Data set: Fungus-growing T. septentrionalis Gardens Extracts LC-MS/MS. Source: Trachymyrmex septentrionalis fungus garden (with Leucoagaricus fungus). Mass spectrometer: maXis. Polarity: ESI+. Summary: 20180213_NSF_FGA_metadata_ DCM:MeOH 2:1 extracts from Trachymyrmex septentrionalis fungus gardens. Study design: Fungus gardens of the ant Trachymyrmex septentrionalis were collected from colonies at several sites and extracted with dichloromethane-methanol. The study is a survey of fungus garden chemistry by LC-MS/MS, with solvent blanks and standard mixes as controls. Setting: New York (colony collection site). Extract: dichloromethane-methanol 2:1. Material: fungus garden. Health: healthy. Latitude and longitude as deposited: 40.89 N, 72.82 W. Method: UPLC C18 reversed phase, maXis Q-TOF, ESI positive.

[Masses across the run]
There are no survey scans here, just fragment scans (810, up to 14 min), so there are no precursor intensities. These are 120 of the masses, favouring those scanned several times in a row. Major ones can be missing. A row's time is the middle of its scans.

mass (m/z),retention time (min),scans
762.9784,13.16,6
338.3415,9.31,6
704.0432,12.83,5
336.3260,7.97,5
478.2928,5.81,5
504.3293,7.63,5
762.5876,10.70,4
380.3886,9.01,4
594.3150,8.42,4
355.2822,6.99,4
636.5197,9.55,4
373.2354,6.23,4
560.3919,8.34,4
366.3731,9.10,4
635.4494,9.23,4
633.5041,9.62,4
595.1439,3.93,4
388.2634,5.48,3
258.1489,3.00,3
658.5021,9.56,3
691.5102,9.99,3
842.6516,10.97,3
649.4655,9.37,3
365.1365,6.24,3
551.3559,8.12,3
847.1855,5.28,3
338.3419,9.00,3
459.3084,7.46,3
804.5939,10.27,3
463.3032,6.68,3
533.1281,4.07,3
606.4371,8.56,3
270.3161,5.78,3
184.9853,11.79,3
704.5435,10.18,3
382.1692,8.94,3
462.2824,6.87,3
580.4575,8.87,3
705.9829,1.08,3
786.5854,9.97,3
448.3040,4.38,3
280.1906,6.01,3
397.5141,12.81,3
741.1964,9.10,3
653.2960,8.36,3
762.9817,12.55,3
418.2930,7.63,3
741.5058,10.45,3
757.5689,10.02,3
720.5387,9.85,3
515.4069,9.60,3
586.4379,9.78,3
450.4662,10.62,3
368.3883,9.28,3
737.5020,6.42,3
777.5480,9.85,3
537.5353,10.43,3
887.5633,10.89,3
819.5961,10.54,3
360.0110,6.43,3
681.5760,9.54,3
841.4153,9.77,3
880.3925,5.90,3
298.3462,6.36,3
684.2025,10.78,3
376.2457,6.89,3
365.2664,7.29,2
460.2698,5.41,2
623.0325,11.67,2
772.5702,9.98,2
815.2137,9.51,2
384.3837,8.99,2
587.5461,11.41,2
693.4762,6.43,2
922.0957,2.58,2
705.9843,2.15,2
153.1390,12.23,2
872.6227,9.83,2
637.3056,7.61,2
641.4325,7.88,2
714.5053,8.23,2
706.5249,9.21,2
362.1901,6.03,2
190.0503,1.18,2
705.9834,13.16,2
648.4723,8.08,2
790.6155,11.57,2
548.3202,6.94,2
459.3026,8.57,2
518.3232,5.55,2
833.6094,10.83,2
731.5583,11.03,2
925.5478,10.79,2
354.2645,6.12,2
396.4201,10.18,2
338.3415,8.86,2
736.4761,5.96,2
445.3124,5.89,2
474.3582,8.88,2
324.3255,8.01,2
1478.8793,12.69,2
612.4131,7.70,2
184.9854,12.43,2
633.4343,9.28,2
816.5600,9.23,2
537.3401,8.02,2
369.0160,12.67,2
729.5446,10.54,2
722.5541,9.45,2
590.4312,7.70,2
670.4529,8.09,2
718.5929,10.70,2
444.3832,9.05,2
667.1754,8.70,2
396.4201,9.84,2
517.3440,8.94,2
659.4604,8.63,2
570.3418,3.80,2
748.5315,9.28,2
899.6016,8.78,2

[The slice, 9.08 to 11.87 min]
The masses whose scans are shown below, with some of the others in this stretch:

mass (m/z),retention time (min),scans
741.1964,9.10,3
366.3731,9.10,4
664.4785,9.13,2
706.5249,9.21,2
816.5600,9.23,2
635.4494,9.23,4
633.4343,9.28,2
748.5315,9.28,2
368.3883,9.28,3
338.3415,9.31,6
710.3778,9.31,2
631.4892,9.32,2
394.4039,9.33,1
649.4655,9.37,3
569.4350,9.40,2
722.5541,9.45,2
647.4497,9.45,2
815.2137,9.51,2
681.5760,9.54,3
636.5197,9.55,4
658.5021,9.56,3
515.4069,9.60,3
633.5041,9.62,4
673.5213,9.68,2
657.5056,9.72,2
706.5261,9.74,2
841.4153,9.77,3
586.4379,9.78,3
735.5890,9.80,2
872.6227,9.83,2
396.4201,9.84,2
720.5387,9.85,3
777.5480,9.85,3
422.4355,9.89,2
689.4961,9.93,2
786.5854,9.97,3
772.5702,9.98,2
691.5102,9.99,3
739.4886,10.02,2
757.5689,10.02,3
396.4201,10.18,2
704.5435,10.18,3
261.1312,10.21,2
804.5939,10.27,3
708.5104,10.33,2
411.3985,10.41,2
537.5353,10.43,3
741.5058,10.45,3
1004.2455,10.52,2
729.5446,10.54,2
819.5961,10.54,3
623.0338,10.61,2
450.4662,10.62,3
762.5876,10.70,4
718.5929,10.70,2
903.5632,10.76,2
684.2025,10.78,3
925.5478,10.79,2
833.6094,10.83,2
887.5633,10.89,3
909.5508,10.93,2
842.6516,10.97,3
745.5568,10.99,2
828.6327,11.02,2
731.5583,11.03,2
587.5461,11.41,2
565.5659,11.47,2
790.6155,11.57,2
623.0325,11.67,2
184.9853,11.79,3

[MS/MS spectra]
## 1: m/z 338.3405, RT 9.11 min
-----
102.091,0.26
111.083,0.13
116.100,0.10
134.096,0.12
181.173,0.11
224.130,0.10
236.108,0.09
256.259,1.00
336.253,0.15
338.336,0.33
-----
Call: Ion formula C22H44NO+; adduct and structure open. This scan alone may not settle the call. Much of the strong signal is not assigned to this ion.

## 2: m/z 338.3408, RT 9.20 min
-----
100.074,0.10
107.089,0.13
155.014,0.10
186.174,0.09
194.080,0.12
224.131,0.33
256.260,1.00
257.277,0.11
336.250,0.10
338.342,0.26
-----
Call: Ion formula probably C22H44NO+. Much of the strong signal is not assigned to this ion.

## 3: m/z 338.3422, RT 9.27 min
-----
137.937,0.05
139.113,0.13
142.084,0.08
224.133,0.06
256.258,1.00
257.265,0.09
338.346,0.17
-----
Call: Ion formula C22H44NO+; adduct and structure open. This scan alone may not settle the call. Much of the strong signal is not assigned to this ion.

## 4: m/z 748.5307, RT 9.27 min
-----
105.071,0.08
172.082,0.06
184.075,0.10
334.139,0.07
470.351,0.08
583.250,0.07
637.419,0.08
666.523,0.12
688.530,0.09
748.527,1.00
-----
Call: Precursor ion composition C43H75NO7P+; no structure assigned.
Peaks: 748.527: C43H75NO7P+ precursor; 666.523: C39H73NO5P+ loss of C4H2O2; 637.419: C36H62O7P+; 184.075: C12H10NO+; 105.071: C8H9+

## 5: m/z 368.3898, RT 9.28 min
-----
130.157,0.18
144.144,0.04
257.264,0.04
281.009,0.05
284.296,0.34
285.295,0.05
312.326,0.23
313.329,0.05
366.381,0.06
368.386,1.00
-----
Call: Ion formula probably C24H50NO+. This scan alone may not settle the call.
Peaks: 312.326: C20H42NO+ loss of C4H8; 284.296: C18H38NO+ loss of C6H12

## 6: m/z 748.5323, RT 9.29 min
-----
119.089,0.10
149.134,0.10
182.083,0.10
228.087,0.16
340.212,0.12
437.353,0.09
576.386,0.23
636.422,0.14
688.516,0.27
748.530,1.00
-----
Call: Precursor loses C2H4O2 to 688.516. By mass alone: 149.134 C11H17+.

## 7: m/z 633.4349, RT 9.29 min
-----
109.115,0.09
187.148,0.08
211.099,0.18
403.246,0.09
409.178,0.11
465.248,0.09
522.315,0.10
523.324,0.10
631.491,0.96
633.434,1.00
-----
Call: Ion formula probably C35H62NaO8+. This scan alone may not settle the call.

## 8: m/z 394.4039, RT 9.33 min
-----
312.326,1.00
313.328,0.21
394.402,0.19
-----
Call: Ion C26H52NO+, likely [M+H]+ of C26H51NO; structure open. Likely class: Fatty Acyls.
Ranked candidates for C26H51NO [M+H]+: CCCCCCCCCCCCCCCCCCCC(=O)NC1CCCCC1 (in silico) (17%); other (83%)
Peaks: 394.402: C26H52NO+ precursor; 312.326: C20H42NO+ loss of C6H10

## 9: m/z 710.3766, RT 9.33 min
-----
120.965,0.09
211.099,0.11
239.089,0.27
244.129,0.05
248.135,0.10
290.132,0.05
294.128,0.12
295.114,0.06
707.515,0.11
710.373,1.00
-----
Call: Unassigned.

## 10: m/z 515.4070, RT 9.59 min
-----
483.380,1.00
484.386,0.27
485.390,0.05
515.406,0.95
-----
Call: Ion formula probably C33H55O4+. May be an in-source fragment.
Peaks: 515.406: C33H55O4+ precursor; 483.380: C32H51O3+ loss of CH4O

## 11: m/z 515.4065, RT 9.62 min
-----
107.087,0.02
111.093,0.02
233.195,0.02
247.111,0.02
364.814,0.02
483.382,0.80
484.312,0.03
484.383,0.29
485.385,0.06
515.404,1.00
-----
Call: Tentatively COC(C)(C)CCCC(C)(O)C1CCC2(C)C1C(O)CC1C3(C)CCC(O)C(C)(C)C3CCC12C (C31H56O4, [M+Na]+). This scan alone may not settle the call.
Ranked candidates for C31H56O4 [M+Na]+: COC(C)(C)CCCC(C)(O)C1CCC2(C)C1C(O)CC1C3(C)CCC(O)C(C)(C)C3CCC12C (64%); other (36%)
Peaks: 515.404: C31H56NaO4+ precursor; 483.382: C30H52NaO3+ loss of CH4O

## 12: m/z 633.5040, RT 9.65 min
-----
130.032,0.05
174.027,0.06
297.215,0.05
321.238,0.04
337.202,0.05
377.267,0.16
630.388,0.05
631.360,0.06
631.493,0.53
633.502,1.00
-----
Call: Formula candidates: C34H69N2O8+ 0.10.

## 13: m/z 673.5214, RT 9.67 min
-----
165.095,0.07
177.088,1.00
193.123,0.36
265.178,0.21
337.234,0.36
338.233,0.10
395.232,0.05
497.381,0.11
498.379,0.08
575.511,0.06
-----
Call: Formula candidates: C35H75N2NaO6P+ 0.08.

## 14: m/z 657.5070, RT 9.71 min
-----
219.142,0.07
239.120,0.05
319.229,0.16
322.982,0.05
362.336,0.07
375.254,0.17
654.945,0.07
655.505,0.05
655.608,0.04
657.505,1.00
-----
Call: Ion formula probably C39H70NaO6+. This spectrum alone may not be enough to confirm it.

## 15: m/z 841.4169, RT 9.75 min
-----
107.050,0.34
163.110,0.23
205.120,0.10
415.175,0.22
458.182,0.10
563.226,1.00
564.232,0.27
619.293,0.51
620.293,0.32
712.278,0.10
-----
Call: Tentatively CC(C)(C)c1cc(CCC(=O)OCC(COC(=O)CCc2ccc(O)cc2)(COC(=O)CCc2ccc(O)cc2)COC(=O)CCc2ccc(O)cc2)cc(C(C)(C)C)c1O (C49H60O12, [M+H]+). Likely class: Carboxylic acids and derivatives.
Ranked candidates for C49H60O12 [M+H]+: CC(C)(C)c1cc(CCC(=O)OCC(COC(=O)CCc2ccc(O)cc2)(COC(=O)CCc2ccc(O)cc2)COC(=O)CCc2ccc(O)cc2)cc(C(C)(C)C)c1O (61%); other (39%)
Peaks: 619.293: C36H43O9+; 563.226: C32H35O9+; 458.182: C21H30O11+•; 415.175: C23H27O7+; 107.050: C7H7O+

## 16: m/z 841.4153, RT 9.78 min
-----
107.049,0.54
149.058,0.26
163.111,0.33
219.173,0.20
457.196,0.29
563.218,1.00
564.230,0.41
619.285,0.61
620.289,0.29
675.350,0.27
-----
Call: Ion formula probably C49H61O12+. This scan alone may not settle the call.

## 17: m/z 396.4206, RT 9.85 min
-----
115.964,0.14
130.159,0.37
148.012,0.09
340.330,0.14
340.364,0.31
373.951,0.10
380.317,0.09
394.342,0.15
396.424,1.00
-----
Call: Ion formula probably C26H54NO+.

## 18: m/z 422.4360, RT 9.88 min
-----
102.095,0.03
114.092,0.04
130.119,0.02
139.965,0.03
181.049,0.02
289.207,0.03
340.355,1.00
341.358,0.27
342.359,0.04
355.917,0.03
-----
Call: Likely N-cyclohexyldocosanamide, CCCCCCCCCCCCCCCCCCCCCC(=O)NC1CCCCC1 or a close isomer (C28H55NO, [M+H]+). Likely class: Fatty Acyls.
Peaks: 340.355: C22H46NO+ loss of C6H10

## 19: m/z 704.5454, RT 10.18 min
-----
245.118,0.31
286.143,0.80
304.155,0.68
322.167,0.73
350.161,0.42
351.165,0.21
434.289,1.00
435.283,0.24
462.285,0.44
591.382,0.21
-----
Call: Ion formula probably C42H74NO7+. This scan alone may not settle the call.
Peaks: 462.285: C26H40NO6+; 434.289: C25H40NO5+; 350.161: C18H24NO6+; 322.167: C17H24NO5+; 304.155: C17H22NO4+; 286.143: C17H20NO3+; 245.118: C15H17O3+

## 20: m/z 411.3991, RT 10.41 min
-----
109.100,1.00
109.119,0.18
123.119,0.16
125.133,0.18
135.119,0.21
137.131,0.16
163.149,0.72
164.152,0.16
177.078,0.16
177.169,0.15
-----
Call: Ion formula probably C30H51+.
Peaks: 163.149: C12H19+; 125.133: C9H17+; 109.100: C8H13+

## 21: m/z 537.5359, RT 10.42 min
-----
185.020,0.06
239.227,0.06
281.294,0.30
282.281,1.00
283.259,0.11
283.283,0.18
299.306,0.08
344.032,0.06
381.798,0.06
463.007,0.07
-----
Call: Ion C34H69N2O2+, likely [M+H]+ of C34H68N2O2; structure open.
Ranked candidates for C34H68N2O2 [M+H]+: N-[2-(hexadecanoylamino)ethyl]hexadecanamide, CCCCCCCCCCCCCCCC(=O)NCCNC(=O)CCCCCCCCCCCCCCC (20%); other (80%)
Peaks: 299.306: C18H39N2O+; 282.281: C18H36NO+; 281.294: C18H37N2+

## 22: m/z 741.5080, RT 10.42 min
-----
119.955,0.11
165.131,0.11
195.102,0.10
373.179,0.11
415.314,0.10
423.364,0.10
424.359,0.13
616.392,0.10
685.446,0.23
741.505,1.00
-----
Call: Precursor loses C4H8 to 685.446.

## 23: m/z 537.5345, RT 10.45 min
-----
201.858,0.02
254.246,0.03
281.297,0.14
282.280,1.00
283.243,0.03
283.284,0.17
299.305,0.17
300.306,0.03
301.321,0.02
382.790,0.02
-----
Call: [M+H]+ of C34H68N2O2; a weak lead is N-[2-(hexadecanoylamino)ethyl]hexadecanamide, CCCCCCCCCCCCCCCC(=O)NCCNC(=O)CCCCCCCCCCCCCCC or something close to it. Likely class: Fatty Acyls.
Peaks: 299.305: C18H39N2O+; 282.280: C18H36NO+; 281.297: C18H37N2+

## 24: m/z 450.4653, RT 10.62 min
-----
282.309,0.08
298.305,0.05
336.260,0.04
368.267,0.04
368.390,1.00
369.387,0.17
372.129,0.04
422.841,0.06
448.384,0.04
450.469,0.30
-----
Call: Ion C30H60NO+, likely [M+H]+ of C30H59NO; structure open. Likely class: Fatty Acyls. This scan alone may not settle the call.
Ranked candidates for C30H59NO [M+H]+: CCCCCCCCCCCCCCCCCCCCCCCC(=O)NC1CCCCC1 (in silico) (18%); other (82%)
Peaks: 450.469: C30H60NO+ precursor; 368.390: C24H50NO+ loss of C6H10

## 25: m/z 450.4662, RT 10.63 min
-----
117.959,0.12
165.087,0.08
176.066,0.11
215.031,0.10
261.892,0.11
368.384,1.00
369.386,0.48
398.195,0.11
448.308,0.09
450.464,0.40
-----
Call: Ion formula probably C30H60NO+. This scan alone may not settle the call. Much of the strong signal is not assigned to this ion.

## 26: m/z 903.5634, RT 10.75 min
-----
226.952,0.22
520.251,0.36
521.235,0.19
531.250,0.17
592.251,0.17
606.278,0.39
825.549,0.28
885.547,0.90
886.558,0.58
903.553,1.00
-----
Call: Ion formula probably C55H75N4O7+. This spectrum alone may not be enough to confirm it.
Ranked candidates for C55H74N4O7 [M+H]+: C=Cc1c(C)c2cc3nc(c4c5nc(cc6[nH]c(cc1[nH]2)c(C)c6CC)C(C)=C5C(=O)OC4(O)C(=O)OC)C(CCC(=O)OCC=C(C)CCCC(C)CCCC(C)CCCC(C)C)C3C (8%); CCC1=C(C)C2=NC1=CC1=C(C)C3=C(O)C(O)(C(=O)OC)C(=C4NC(=CC5=NC(=C2)C(C(C)=O)=C5C)C(C)C4CCC(=O)OCC=C(C)CCCC(C)CCCC(C)CCCC(C)C)C3=N1 (3%); other (89%)
Peaks: 886.558: C55H74N4O6+•; 885.547: C55H73N4O6+ loss of H2O; 606.278: C37H38N2O6+•; 521.235: C34H33O5+; 520.251: C34H34NO4+

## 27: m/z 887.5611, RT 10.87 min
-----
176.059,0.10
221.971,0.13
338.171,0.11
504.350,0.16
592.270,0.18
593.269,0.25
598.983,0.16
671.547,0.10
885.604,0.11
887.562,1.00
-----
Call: Unknown.

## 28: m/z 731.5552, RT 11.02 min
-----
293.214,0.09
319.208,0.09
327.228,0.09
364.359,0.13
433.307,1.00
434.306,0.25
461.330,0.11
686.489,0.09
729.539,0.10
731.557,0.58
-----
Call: Formula candidates: C43H75N2O7+ 0.16.

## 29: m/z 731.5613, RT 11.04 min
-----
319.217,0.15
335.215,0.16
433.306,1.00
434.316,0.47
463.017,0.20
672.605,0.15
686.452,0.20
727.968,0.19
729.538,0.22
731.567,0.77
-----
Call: Formula candidates: C41H80O8P+ 0.11.

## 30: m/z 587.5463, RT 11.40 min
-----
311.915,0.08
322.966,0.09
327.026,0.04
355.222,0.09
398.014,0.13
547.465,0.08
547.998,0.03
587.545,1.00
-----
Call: Ion formula C36H72N2NaO2+; adduct and structure open. Another ion of the same compound would help confirm this.

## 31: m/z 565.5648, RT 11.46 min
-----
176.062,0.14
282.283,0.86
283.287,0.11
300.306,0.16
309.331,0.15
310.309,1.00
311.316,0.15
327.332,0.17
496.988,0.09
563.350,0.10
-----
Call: Ion formula probably C36H73N2O2+.

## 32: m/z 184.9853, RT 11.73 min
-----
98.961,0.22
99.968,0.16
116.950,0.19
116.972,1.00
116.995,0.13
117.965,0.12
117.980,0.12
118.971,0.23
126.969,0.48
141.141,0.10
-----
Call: Reads as inorganic or metal-containing ion.

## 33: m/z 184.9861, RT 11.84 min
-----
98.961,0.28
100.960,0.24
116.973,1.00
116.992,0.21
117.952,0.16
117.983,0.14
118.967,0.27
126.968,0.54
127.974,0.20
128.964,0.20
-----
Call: Reads as inorganic or metal-containing ion.

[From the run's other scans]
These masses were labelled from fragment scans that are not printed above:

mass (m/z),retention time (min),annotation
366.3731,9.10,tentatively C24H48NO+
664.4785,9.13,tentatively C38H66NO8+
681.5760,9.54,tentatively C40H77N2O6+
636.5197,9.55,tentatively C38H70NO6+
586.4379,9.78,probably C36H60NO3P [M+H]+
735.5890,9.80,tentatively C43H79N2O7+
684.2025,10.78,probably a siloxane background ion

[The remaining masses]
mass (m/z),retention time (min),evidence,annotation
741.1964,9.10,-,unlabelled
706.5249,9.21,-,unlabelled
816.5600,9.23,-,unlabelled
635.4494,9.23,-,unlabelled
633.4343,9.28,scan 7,tentatively C35H62NaO8+
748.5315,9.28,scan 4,C43H75NO7P+
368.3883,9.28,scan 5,tentatively C24H50NO+
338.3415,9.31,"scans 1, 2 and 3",probably C22H44NO+ (the spectrum may be mixed)
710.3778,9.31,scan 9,unlabelled
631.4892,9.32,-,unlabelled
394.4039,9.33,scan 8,probably C26H51NO [M+H]+
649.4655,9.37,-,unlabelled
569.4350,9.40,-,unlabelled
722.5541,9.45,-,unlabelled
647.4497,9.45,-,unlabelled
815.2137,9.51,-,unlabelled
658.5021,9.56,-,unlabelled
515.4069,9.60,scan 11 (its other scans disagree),"tentatively COC(C)(C)CCCC(C)(O)C1CCC2(C)C1C(O)CC1C3(C)CCC(O)C(C)(C)C3CCC12C, C31H56O4 [M+Na]+"
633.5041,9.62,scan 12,unlabelled
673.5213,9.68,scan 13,unlabelled
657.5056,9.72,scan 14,tentatively C39H70NaO6+
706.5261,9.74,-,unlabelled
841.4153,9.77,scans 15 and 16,"tentatively CC(C)(C)c1cc(CCC(=O)OCC(COC(=O)CCc2ccc(O)cc2)(COC(=O)CCc2ccc(O)cc2)COC(=O)CCc2ccc(O)cc2)cc(C(C)(C)C)c1O, C49H60O12 [M+H]+, usually a lab contaminant"
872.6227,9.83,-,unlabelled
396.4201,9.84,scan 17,tentatively C26H54NO+
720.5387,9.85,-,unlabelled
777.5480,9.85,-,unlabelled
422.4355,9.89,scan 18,"likely N-cyclohexyldocosanamide or an isomer, C28H55NO [M+H]+, usually a lab contaminant"
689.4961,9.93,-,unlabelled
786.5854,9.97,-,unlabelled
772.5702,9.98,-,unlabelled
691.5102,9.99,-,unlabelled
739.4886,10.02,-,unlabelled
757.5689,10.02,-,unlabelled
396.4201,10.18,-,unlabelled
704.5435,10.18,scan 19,tentatively C42H74NO7+
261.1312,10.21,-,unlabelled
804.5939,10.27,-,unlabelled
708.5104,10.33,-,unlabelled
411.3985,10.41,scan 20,tentatively C30H51+
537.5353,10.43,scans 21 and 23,"tentatively N-[2-(hexadecanoylamino)ethyl]hexadecanamide or an isomer, C34H68N2O2 [M+H]+, usually a lab contaminant"
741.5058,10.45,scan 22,unlabelled
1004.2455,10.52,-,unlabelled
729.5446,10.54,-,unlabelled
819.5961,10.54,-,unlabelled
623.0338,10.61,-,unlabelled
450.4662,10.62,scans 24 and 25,probably C30H59NO [M+H]+
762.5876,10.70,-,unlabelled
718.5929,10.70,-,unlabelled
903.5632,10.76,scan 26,tentatively C55H75N4O7+
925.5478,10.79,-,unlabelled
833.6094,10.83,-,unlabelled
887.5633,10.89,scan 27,unlabelled
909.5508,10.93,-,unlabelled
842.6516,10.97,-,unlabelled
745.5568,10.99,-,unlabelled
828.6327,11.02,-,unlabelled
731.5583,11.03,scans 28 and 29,unlabelled
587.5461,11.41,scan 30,probably C36H72N2NaO2+
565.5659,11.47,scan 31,tentatively C36H73N2O2+
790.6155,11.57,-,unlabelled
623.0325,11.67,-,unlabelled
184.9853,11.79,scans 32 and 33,probably an inorganic or metal-containing ion